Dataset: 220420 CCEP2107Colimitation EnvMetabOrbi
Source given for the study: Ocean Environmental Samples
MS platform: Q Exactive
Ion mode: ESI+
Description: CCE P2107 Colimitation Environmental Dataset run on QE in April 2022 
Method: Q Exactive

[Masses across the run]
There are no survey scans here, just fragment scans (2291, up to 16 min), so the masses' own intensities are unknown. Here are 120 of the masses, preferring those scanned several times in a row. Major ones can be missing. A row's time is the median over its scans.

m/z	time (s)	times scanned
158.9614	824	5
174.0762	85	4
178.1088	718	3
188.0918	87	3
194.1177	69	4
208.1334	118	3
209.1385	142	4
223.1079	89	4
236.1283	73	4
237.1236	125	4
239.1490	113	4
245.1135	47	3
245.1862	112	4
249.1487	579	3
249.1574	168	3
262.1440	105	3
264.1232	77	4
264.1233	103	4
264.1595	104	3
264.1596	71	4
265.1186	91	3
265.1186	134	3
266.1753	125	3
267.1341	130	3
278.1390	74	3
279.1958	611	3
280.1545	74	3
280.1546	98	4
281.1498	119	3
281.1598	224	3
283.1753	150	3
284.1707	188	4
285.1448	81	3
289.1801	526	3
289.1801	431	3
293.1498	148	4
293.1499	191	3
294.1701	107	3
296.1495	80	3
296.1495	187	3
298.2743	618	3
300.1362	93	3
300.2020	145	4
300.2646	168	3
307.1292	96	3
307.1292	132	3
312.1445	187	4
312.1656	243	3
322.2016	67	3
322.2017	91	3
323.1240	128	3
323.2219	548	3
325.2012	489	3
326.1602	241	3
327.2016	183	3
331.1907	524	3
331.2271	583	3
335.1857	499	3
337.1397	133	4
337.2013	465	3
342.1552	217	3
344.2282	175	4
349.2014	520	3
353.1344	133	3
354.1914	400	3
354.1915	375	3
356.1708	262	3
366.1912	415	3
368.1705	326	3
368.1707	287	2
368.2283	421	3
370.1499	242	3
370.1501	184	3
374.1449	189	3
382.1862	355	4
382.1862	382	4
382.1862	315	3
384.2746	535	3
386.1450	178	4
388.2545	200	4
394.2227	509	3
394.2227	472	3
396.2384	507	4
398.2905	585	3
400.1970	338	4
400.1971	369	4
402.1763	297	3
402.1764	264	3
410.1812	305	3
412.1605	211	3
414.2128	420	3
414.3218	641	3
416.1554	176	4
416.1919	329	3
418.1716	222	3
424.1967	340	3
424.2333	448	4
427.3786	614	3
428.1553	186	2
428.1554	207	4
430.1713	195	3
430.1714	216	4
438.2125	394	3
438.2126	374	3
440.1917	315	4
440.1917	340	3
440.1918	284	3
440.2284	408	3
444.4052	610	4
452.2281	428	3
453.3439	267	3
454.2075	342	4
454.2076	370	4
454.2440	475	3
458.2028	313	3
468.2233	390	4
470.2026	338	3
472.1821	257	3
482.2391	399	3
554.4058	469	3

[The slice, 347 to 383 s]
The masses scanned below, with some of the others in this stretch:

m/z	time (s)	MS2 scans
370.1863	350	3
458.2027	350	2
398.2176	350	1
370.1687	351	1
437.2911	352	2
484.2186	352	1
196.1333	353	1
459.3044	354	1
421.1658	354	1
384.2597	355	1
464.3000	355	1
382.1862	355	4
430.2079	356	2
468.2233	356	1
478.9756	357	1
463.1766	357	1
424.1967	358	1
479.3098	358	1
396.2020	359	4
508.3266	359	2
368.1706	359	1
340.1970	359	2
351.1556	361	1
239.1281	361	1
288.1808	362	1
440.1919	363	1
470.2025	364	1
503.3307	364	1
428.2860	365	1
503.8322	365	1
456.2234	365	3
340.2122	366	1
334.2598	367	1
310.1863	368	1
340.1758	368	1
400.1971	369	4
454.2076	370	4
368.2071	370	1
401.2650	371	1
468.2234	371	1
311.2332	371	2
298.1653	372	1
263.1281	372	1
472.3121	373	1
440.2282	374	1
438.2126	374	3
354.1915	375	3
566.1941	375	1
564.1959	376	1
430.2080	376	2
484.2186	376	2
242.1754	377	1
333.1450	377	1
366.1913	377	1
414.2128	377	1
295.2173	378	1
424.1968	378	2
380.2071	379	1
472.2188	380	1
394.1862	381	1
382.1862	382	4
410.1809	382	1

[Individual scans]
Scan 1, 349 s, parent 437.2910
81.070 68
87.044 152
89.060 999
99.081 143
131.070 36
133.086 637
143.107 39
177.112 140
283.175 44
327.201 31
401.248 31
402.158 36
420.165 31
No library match. Candidate ion formulas, none certain: C25H41O6+, score 0.13. Low-mass fragments fit 133.086 C6H13O3+, 99.081 C6H11O+, 89.060 C4H9O2+, 87.044 C4H7O2+, 81.070 C6H9+. Commonly read as 133.086 (polyethylene glycol unit), 89.060 (polyethylene glycol unit), though other structures fit.

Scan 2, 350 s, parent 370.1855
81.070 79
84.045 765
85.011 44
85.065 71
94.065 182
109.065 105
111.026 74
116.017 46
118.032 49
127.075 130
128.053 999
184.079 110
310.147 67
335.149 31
Best ion formula, uncertain: C18H28NO7+. This scan alone may not settle the call.
Assigned peaks: 81.070 C6H9+; 85.065 C5H9O+; 109.065 C7H9O+; 127.075 C7H11O2+

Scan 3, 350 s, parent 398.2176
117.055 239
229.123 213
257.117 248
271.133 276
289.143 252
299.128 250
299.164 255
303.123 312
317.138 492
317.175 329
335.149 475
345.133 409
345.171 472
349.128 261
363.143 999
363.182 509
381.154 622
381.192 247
Ion C20H32NO7+, likely [M+NH4]+ of C20H28O7; structure open.
Assigned peaks: 117.055 C5H9O3+; 271.133 C17H19O3+; 289.143 C17H21O4+; 299.128 C18H19O4+; 299.164 C19H23O3+; 303.123 C17H19O5+; 317.138 C18H21O5+; 317.175 C19H25O4+; 335.149 C18H23O6+; 345.171 C20H25O5+

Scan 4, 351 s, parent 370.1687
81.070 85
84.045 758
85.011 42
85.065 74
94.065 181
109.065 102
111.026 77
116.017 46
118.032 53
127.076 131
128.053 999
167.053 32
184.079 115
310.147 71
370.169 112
Ion C18H28NO5S+, likely [M+H]+ of C18H27NO5S; structure open.
Assigned peaks: 81.070 C6H9+; 84.045 C4H6NO+; 85.011 C4H5S+; 85.065 C5H9O+; 94.065 C6H8N+; 109.065 C7H9O+; 111.026 C6H7S+; 116.017 C4H6NOS+; 118.032 C4H8NOS+; 127.076 C7H11O2+; 128.053 C6H10NS+; 184.079 C9H14NOS+; 310.147 C16H24NO3S+; 370.169 precursor

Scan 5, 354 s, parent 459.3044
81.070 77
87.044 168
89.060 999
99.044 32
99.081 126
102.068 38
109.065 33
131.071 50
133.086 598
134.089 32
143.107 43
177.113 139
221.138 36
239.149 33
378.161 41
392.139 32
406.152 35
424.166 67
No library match. Formula: undetermined. Low-mass fragments fit 133.086 C6H13O3+, 99.081 C6H11O+, 89.060 C4H9O2+, 87.044 C4H7O2+, 81.070 C6H9+. Commonly read as 133.086 (polyethylene glycol unit), 89.060 (polyethylene glycol unit), though other structures fit.

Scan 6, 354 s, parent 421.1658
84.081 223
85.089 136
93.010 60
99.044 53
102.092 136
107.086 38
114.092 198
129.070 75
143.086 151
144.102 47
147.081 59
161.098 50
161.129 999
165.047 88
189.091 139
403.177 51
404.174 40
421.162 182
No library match. Formula: undetermined. Low-mass fragments fit 161.129 C7H17N2O2+, 143.086 C11H11+, 129.070 C10H9+, 114.092 C6H12NO+, 102.092 C5H12NO+, 99.044 C5H7O2+, 84.081 C5H10N+. Commonly read as 84.081 (lysine or pipecolate immonium), though other structures fit.

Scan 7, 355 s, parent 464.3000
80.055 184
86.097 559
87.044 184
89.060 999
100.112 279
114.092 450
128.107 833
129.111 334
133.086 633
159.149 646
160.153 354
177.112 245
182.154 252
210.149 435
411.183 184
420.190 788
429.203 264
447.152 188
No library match. Formula: undetermined. Low-mass fragments fit 159.149 C8H19N2O+, 133.086 C6H13O3+, 128.107 C7H14NO+, 114.092 C6H12NO+, 100.112 C6H14N+, 89.060 C4H9O2+, 87.044 C4H7O2+, 86.097 C5H12N+. Commonly read as 133.086 (polyethylene glycol unit), 89.060 (polyethylene glycol unit), 86.097 (leucine or isoleucine immonium), though other structures fit.

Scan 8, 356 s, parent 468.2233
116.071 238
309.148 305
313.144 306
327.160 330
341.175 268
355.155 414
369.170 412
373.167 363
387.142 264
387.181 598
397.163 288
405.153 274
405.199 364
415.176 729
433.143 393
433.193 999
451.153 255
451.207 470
Ion formula C23H34NO9+; adduct and structure open.
Assigned peaks: 309.148 C20H21O3+; 327.160 C20H23O4+; 341.175 C21H25O4+; 355.155 C21H23O5+; 369.170 C22H25O5+; 387.181 C22H27O6+; 405.199 C18H31NO9+•; 415.176 C23H27O7+

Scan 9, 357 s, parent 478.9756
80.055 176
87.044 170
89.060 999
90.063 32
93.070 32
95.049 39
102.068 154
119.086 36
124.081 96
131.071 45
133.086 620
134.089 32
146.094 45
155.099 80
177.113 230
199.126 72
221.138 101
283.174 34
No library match. Formula: undetermined. Low-mass fragments fit 133.086 C6H13O3+, 89.060 C4H9O2+, 87.044 C4H7O2+. Commonly read as 133.086 (polyethylene glycol unit), 89.060 (polyethylene glycol unit), though other structures fit.

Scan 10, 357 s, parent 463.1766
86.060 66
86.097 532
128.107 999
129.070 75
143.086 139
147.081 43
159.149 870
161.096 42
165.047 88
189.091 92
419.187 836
Best ion formula, uncertain: C21H33Cl2N2O5+.
Assigned peaks: 86.060 C4H8NO+; 86.097 C5H12N+; 128.107 C7H14NO+; 129.070 C10H9+; 143.086 C11H11+; 147.081 C10H11O+; 159.149 C8H19N2O+; 161.096 C11H13O+; 165.047 C10H10Cl+; 189.091 C12H13O2+; 419.187 C20H33Cl2N2O3+

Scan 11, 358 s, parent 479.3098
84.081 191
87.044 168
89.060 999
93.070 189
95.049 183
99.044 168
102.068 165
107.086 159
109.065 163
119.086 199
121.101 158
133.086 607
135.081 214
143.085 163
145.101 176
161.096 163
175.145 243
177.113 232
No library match. Formula: undetermined. Low-mass fragments fit 145.101 C11H13+, 143.085 C11H11+, 135.081 C9H11O+, 133.086 C6H13O3+, 121.101 C9H13+, 119.086 C9H11+, 109.065 C7H9O+, 107.086 C8H11+, 99.044 C5H7O2+, 95.049 C6H7O+, 93.070 C7H9+, 89.060 C4H9O2+, 87.044 C4H7O2+, 84.081 C5H10N+. Commonly read as 133.086 (polyethylene glycol unit), 89.060 (polyethylene glycol unit), 84.081 (lysine or pipecolate immonium), though other structures fit.

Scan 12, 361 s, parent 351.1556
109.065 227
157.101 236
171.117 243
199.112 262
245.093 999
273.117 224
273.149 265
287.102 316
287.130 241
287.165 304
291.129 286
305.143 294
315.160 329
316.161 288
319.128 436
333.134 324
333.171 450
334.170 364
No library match. Formula: undetermined. Low-mass fragments fit 171.117 C13H15+, 157.101 C12H13+, 109.065 C7H9O+.

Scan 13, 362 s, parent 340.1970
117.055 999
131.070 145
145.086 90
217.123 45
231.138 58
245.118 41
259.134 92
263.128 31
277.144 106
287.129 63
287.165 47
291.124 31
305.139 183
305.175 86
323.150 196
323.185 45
Ion C14H30NO8+, likely [M+NH4]+ of C14H26O8; structure open.
Possible structures for C14H26O8 [M+NH4]+ (probability): 12% COC(=O)CCOCCOCCOCCOCCC(=O)OC; 12% CCOC(=O)COCCOCCOCCOCC(=O)OCC; 4% COC(=O)CCOCCOCCOCCOCCOC(C)=O; 72% not listed
Assigned peaks: 117.055 C5H9O3+; 131.070 C6H11O3+; 145.086 C7H13O3+

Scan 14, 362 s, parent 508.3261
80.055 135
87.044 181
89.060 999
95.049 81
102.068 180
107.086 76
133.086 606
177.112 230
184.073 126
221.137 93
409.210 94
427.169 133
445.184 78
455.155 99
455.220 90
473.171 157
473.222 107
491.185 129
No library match. Formula: undetermined. Low-mass fragments fit 133.086 C6H13O3+, 107.086 C8H11+, 95.049 C6H7O+, 89.060 C4H9O2+, 87.044 C4H7O2+. Commonly read as 133.086 (polyethylene glycol unit), 89.060 (polyethylene glycol unit), though other structures fit.

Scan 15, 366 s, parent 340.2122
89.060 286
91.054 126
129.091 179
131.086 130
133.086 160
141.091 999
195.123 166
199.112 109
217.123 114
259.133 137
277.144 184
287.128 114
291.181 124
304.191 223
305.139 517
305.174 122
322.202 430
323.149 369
Ion formula C18H30NO5+; adduct and structure open.
Assigned peaks: 91.054 C7H7+; 129.091 C7H13O2+; 131.086 C10H11+; 141.091 C8H13O2+; 195.123 C8H19O5+; 259.133 C16H19O3+; 277.144 C16H21O4+; 304.191 C18H26NO3+; 305.174 C18H25O4+; 322.202 C18H28NO4+

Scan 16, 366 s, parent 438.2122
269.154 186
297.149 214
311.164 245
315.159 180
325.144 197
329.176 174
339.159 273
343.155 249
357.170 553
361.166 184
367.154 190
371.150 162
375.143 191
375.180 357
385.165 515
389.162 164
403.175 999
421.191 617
Ion C22H32NO8+, likely [M+NH4]+ of C22H28O8; structure open.
Assigned peaks: 269.154 C18H21O2+; 297.149 C19H21O3+; 311.164 C20H23O3+; 315.159 C19H23O4+; 325.144 C20H21O4+; 329.176 C20H25O4+; 339.159 C21H23O4+; 343.155 C20H23O5+; 357.170 C21H25O5+; 367.154 C22H23O5+; 371.150 C21H23O6+; 375.180 C21H27O6+; 385.165 C22H25O6+; 403.175 C22H27O7+

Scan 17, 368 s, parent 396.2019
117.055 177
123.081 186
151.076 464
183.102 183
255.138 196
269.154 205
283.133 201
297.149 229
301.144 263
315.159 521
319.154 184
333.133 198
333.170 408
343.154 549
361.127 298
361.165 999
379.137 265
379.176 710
Ion C20H30NO7+, likely [M+NH4]+ of C20H26O7; structure open.
Assigned peaks: 117.055 C5H9O3+; 123.081 C8H11O+; 151.076 C9H11O2+; 183.102 C10H15O3+; 255.138 C17H19O2+; 269.154 C18H21O2+; 283.133 C18H19O3+; 297.149 C19H21O3+; 301.144 C18H21O4+; 315.159 C19H23O4+; 319.154 C18H23O5+; 333.133 C18H21O6+; 333.170 C19H25O5+; 343.154 C20H23O5+; 361.165 C20H25O6+; 379.176 C20H27O7+

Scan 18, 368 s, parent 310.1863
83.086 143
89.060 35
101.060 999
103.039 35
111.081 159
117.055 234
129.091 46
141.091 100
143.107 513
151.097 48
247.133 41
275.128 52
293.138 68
Ion C13H28NO7+, likely [M+NH4]+ of C13H24O7; structure open.
Assigned peaks: 83.086 C6H11+; 101.060 C5H9O2+; 111.081 C7H11O+; 117.055 C5H9O3+; 129.091 C7H13O2+; 141.091 C8H13O2+; 143.107 C8H15O2+; 151.097 C6H15O4+

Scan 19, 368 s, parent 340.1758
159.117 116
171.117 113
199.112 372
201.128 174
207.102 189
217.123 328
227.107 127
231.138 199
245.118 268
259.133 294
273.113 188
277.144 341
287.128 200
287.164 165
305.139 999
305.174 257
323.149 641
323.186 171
Ion C17H26NO6+, likely [M+NH4]+ of C17H22O6; structure open.
Assigned peaks: 159.117 C12H15+; 171.117 C13H15+; 199.112 C14H15O+; 201.128 C14H17O+; 207.102 C12H15O3+; 217.123 C14H17O2+; 227.107 C15H15O2+; 231.138 C15H19O2+; 245.118 C15H17O3+; 259.133 C16H19O3+; 273.113 C16H17O4+; 277.144 C16H21O4+; 287.128 C17H19O4+; 305.139 C17H21O5+; 323.149 C17H23O6+

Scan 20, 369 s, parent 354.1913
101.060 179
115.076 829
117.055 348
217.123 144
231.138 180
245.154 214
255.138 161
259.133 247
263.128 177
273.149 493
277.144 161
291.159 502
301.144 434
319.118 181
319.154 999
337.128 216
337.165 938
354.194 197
Ion C18H28NO6+, likely [M+NH4]+ of C18H24O6; structure open.
Assigned peaks: 101.060 C5H9O2+; 115.076 C6H11O2+; 117.055 C5H9O3+; 217.123 C14H17O2+; 231.138 C15H19O2+; 245.154 C16H21O2+; 255.138 C17H19O2+; 259.133 C16H19O3+; 263.128 C15H19O4+; 273.149 C17H21O3+; 277.144 C16H21O4+; 291.159 C17H23O4+; 301.144 C18H21O4+; 319.154 C18H23O5+; 337.165 C18H25O6+; 354.194 precursor

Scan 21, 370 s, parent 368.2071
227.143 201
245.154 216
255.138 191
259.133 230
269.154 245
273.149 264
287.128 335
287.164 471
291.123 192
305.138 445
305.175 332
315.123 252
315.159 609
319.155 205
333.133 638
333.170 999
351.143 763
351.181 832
Ion C19H30NO6+, likely [M+NH4]+ of C19H26O6; structure open.
Assigned peaks: 227.143 C16H19O+; 245.154 C16H21O2+; 255.138 C17H19O2+; 259.133 C16H19O3+; 269.154 C18H21O2+; 273.149 C17H21O3+; 287.128 C17H19O4+; 287.164 C18H23O3+; 291.123 C16H19O5+; 305.138 C17H21O5+; 305.175 C18H25O4+; 315.159 C19H23O4+; 319.155 C18H23O5+; 333.170 C19H25O5+; 351.181 C19H27O6+

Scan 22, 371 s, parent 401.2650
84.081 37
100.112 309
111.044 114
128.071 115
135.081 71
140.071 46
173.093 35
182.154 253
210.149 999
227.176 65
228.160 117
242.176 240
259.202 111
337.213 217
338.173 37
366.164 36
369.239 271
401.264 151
Ion C20H37N2O6+, likely [M+H]+ of C20H36N2O6; structure open. Likely class: Fatty Acyls.
Possible structures for C20H36N2O6 [M+H]+ (probability): 24% COC(=O)CCCCC(=O)NCCCCCCNC(=O)CCCCC(=O)OC; 3% O=C(O)CCCCCC(=O)NCCCCCCNC(=O)CCCCCC(=O)O; 73% not listed
Assigned peaks: 100.112 C6H14N+; 111.044 C6H7O2+; 128.071 C6H10NO2+; 135.081 C9H11O+; 140.071 C7H10NO2+; 182.154 C11H20NO+; 210.149 C12H20NO2+; 227.176 C12H23N2O2+; 228.160 C12H22NO3+; 242.176 C13H24NO3+; 259.202 C13H27N2O3+; 337.213 C18H29N2O4+; 369.239 C19H33N2O5+; 401.264 precursor

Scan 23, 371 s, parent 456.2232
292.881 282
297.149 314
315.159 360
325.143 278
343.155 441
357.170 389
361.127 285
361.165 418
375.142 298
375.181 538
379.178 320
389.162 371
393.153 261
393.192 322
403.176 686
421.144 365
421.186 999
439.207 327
Ion C22H34NO9+, likely [M+NH4]+ of C22H30O9; structure open.
Assigned peaks: 297.149 C19H21O3+; 315.159 C19H23O4+; 325.143 C20H21O4+; 343.155 C20H23O5+; 357.170 C21H25O5+; 361.165 C20H25O6+; 375.181 C21H27O6+; 393.192 C21H29O7+; 403.176 C22H27O7+; 421.186 C22H29O8+

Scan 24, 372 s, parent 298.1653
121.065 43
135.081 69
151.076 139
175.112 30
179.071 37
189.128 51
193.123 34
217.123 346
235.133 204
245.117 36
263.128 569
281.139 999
Ion C15H24NO5+, likely [M+NH4]+ of C15H20O5; structure open.
Assigned peaks: 121.065 C8H9O+; 135.081 C9H11O+; 151.076 C9H11O2+; 189.128 C13H17O+; 217.123 C14H17O2+; 235.133 C14H19O3+; 263.128 C15H19O4+; 281.139 C15H21O5+

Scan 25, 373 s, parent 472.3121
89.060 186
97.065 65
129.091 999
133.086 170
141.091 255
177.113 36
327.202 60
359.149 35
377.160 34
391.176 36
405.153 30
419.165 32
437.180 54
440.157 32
Ion C21H46NO10+, likely [M+NH4]+ of C21H42O10; structure open.
Assigned peaks: 89.060 C4H9O2+; 97.065 C6H9O+; 129.091 C7H13O2+; 133.086 C6H13O3+; 141.091 C8H13O2+; 327.202 C14H31O8+

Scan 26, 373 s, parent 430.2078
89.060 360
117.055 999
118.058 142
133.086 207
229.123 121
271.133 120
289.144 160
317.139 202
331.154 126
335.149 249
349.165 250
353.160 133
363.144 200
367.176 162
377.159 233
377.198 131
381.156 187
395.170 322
Ion C20H32NO9+, likely [M+NH4]+ of C20H28O9; structure open.
Assigned peaks: 89.060 C4H9O2+; 117.055 C5H9O3+; 133.086 C6H13O3+; 229.123 C15H17O2+; 271.133 C17H19O3+; 289.144 C17H21O4+; 317.139 C18H21O5+; 331.154 C19H23O5+; 335.149 C18H23O6+; 349.165 C19H25O6+; 353.160 C18H25O7+; 363.144 C19H23O7+; 367.176 C19H27O7+; 381.156 C19H25O8+; 395.170 C20H27O8+

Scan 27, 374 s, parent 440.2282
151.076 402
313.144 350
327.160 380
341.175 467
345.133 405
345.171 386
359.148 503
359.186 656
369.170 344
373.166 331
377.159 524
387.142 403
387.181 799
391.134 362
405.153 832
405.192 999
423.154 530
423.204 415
Ion C22H34NO8+, likely [M+NH4]+ of C22H30O8; structure open.
Assigned peaks: 151.076 C9H11O2+; 313.144 C19H21O4+; 327.160 C20H23O4+; 341.175 C21H25O4+; 345.133 C19H21O6+; 345.171 C20H25O5+; 359.148 C20H23O6+; 359.186 C21H27O5+; 369.170 C22H25O5+; 373.166 C21H25O6+; 377.159 C20H25O7+; 387.181 C22H27O6+; 405.192 C22H29O7+

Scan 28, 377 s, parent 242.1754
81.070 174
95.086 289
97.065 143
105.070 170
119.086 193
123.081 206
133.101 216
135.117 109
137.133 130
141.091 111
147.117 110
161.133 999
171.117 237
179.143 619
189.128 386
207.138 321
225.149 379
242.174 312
Ion formula C13H24NO3+; adduct and structure open.
Assigned peaks: 81.070 C6H9+; 95.086 C7H11+; 97.065 C6H9O+; 105.070 C8H9+; 119.086 C9H11+; 123.081 C8H11O+; 133.101 C10H13+; 135.117 C10H15+; 137.133 C10H17+; 141.091 C8H13O2+; 147.117 C11H15+; 161.133 C12H17+; 171.117 C13H15+; 179.143 C12H19O+; 189.128 C13H17O+; 207.138 C13H19O2+; 225.149 C13H21O3+; 242.174 precursor

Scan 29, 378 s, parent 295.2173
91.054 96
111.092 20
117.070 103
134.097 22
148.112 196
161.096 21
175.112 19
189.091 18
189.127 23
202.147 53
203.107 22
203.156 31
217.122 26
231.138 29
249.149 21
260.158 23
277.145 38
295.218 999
Ion formula C20H27N2+; adduct and structure open.
Assigned peaks: 91.054 C7H7+; 111.092 C6H11N2+; 117.070 C9H9+; 134.097 C9H12N+; 148.112 C10H14N+; 202.147 C13H18N2+•; 295.218 precursor

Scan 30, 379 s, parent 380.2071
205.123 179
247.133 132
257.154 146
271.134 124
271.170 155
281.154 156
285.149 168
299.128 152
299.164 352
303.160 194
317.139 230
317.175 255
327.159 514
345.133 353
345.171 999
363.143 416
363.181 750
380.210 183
Ion C20H30NO6+, likely [M+NH4]+ of C20H26O6; structure open.
Assigned peaks: 205.123 C13H17O2+; 247.133 C15H19O3+; 257.154 C17H21O2+; 271.134 C17H19O3+; 271.170 C18H23O2+; 281.154 C19H21O2+; 285.149 C18H21O3+; 299.128 C18H19O4+; 299.164 C19H23O3+; 303.160 C18H23O4+; 317.139 C18H21O5+; 317.175 C19H25O4+; 327.159 C20H23O4+; 345.171 C20H25O5+; 363.181 C20H27O6+; 380.210 precursor

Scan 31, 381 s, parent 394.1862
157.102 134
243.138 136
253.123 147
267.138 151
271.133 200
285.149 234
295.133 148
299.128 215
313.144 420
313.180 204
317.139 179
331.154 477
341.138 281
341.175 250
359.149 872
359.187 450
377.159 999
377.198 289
Ion formula C20H28NO7+; adduct and structure open.
Assigned peaks: 157.102 C12H13+; 243.138 C16H19O2+; 253.123 C17H17O2+; 267.138 C18H19O2+; 271.133 C17H19O3+; 285.149 C18H21O3+; 295.133 C19H19O3+; 299.128 C18H19O4+; 313.144 C19H21O4+; 317.139 C18H21O5+; 331.154 C19H23O5+; 341.138 C20H21O5+; 359.149 C20H23O6+; 377.159 C20H25O7+

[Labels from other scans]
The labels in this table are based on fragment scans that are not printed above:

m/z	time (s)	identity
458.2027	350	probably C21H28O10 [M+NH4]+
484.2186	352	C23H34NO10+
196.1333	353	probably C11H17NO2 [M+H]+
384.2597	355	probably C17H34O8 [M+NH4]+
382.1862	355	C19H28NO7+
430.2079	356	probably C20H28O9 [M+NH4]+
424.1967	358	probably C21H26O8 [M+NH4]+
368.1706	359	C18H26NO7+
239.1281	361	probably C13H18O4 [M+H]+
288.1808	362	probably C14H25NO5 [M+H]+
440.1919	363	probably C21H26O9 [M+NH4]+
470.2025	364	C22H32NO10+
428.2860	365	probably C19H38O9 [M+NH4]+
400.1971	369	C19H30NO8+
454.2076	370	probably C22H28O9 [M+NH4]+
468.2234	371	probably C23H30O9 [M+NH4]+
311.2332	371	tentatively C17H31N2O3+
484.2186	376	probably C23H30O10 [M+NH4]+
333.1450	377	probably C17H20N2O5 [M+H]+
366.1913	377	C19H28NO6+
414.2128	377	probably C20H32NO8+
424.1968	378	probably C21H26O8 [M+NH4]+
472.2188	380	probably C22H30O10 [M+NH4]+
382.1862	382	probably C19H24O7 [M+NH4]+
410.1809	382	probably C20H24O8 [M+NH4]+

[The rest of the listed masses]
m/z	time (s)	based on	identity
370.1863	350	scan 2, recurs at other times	tentatively C18H28NO7+ (perhaps background, or a peak's tail)
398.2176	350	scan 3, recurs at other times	probably C20H28O7 [M+NH4]+ (perhaps background, or a peak's tail)
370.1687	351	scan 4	probably C18H27NO5S [M+H]+
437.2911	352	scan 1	no label
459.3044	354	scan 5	no label
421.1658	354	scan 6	no label
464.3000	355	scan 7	no label
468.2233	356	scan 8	C23H34NO9+
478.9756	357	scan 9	no label
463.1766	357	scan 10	tentatively C21H33Cl2N2O5+
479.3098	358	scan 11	no label
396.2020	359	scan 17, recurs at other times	probably C20H26O7 [M+NH4]+ (perhaps background, or a peak's tail)
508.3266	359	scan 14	no label
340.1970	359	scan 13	probably C14H26O8 [M+NH4]+
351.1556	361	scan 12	no label
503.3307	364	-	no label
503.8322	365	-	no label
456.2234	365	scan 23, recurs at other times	probably C22H30O9 [M+NH4]+ (perhaps background, or a peak's tail)
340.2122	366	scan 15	C18H30NO5+
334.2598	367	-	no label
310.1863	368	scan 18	probably C13H24O7 [M+NH4]+
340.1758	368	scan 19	probably C17H22O6 [M+NH4]+
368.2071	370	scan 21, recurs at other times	probably C19H26O6 [M+NH4]+ (perhaps background, or a peak's tail)
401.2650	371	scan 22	probably C20H36N2O6 [M+H]+
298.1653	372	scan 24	probably C15H20O5 [M+NH4]+
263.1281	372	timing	probably [M+H-H2O]+ of the molecule that gives 298.1653 (C15H20O5)
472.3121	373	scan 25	probably C21H42O10 [M+NH4]+
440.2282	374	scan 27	probably C22H30O8 [M+NH4]+
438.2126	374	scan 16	probably C22H28O8 [M+NH4]+
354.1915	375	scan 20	probably C18H24O6 [M+NH4]+
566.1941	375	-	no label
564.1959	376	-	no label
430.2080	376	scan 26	probably C20H28O9 [M+NH4]+
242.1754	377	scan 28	C13H24NO3+
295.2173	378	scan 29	C20H27N2+
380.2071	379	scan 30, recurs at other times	probably C20H26O6 [M+NH4]+ (perhaps background, or a peak's tail)
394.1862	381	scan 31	C20H28NO7+

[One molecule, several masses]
- At 372 s, 2 masses probably come from one molecule, C15H20O5: 298.1653 [M+NH4]+ and 263.1281 [M+H-H2O]+.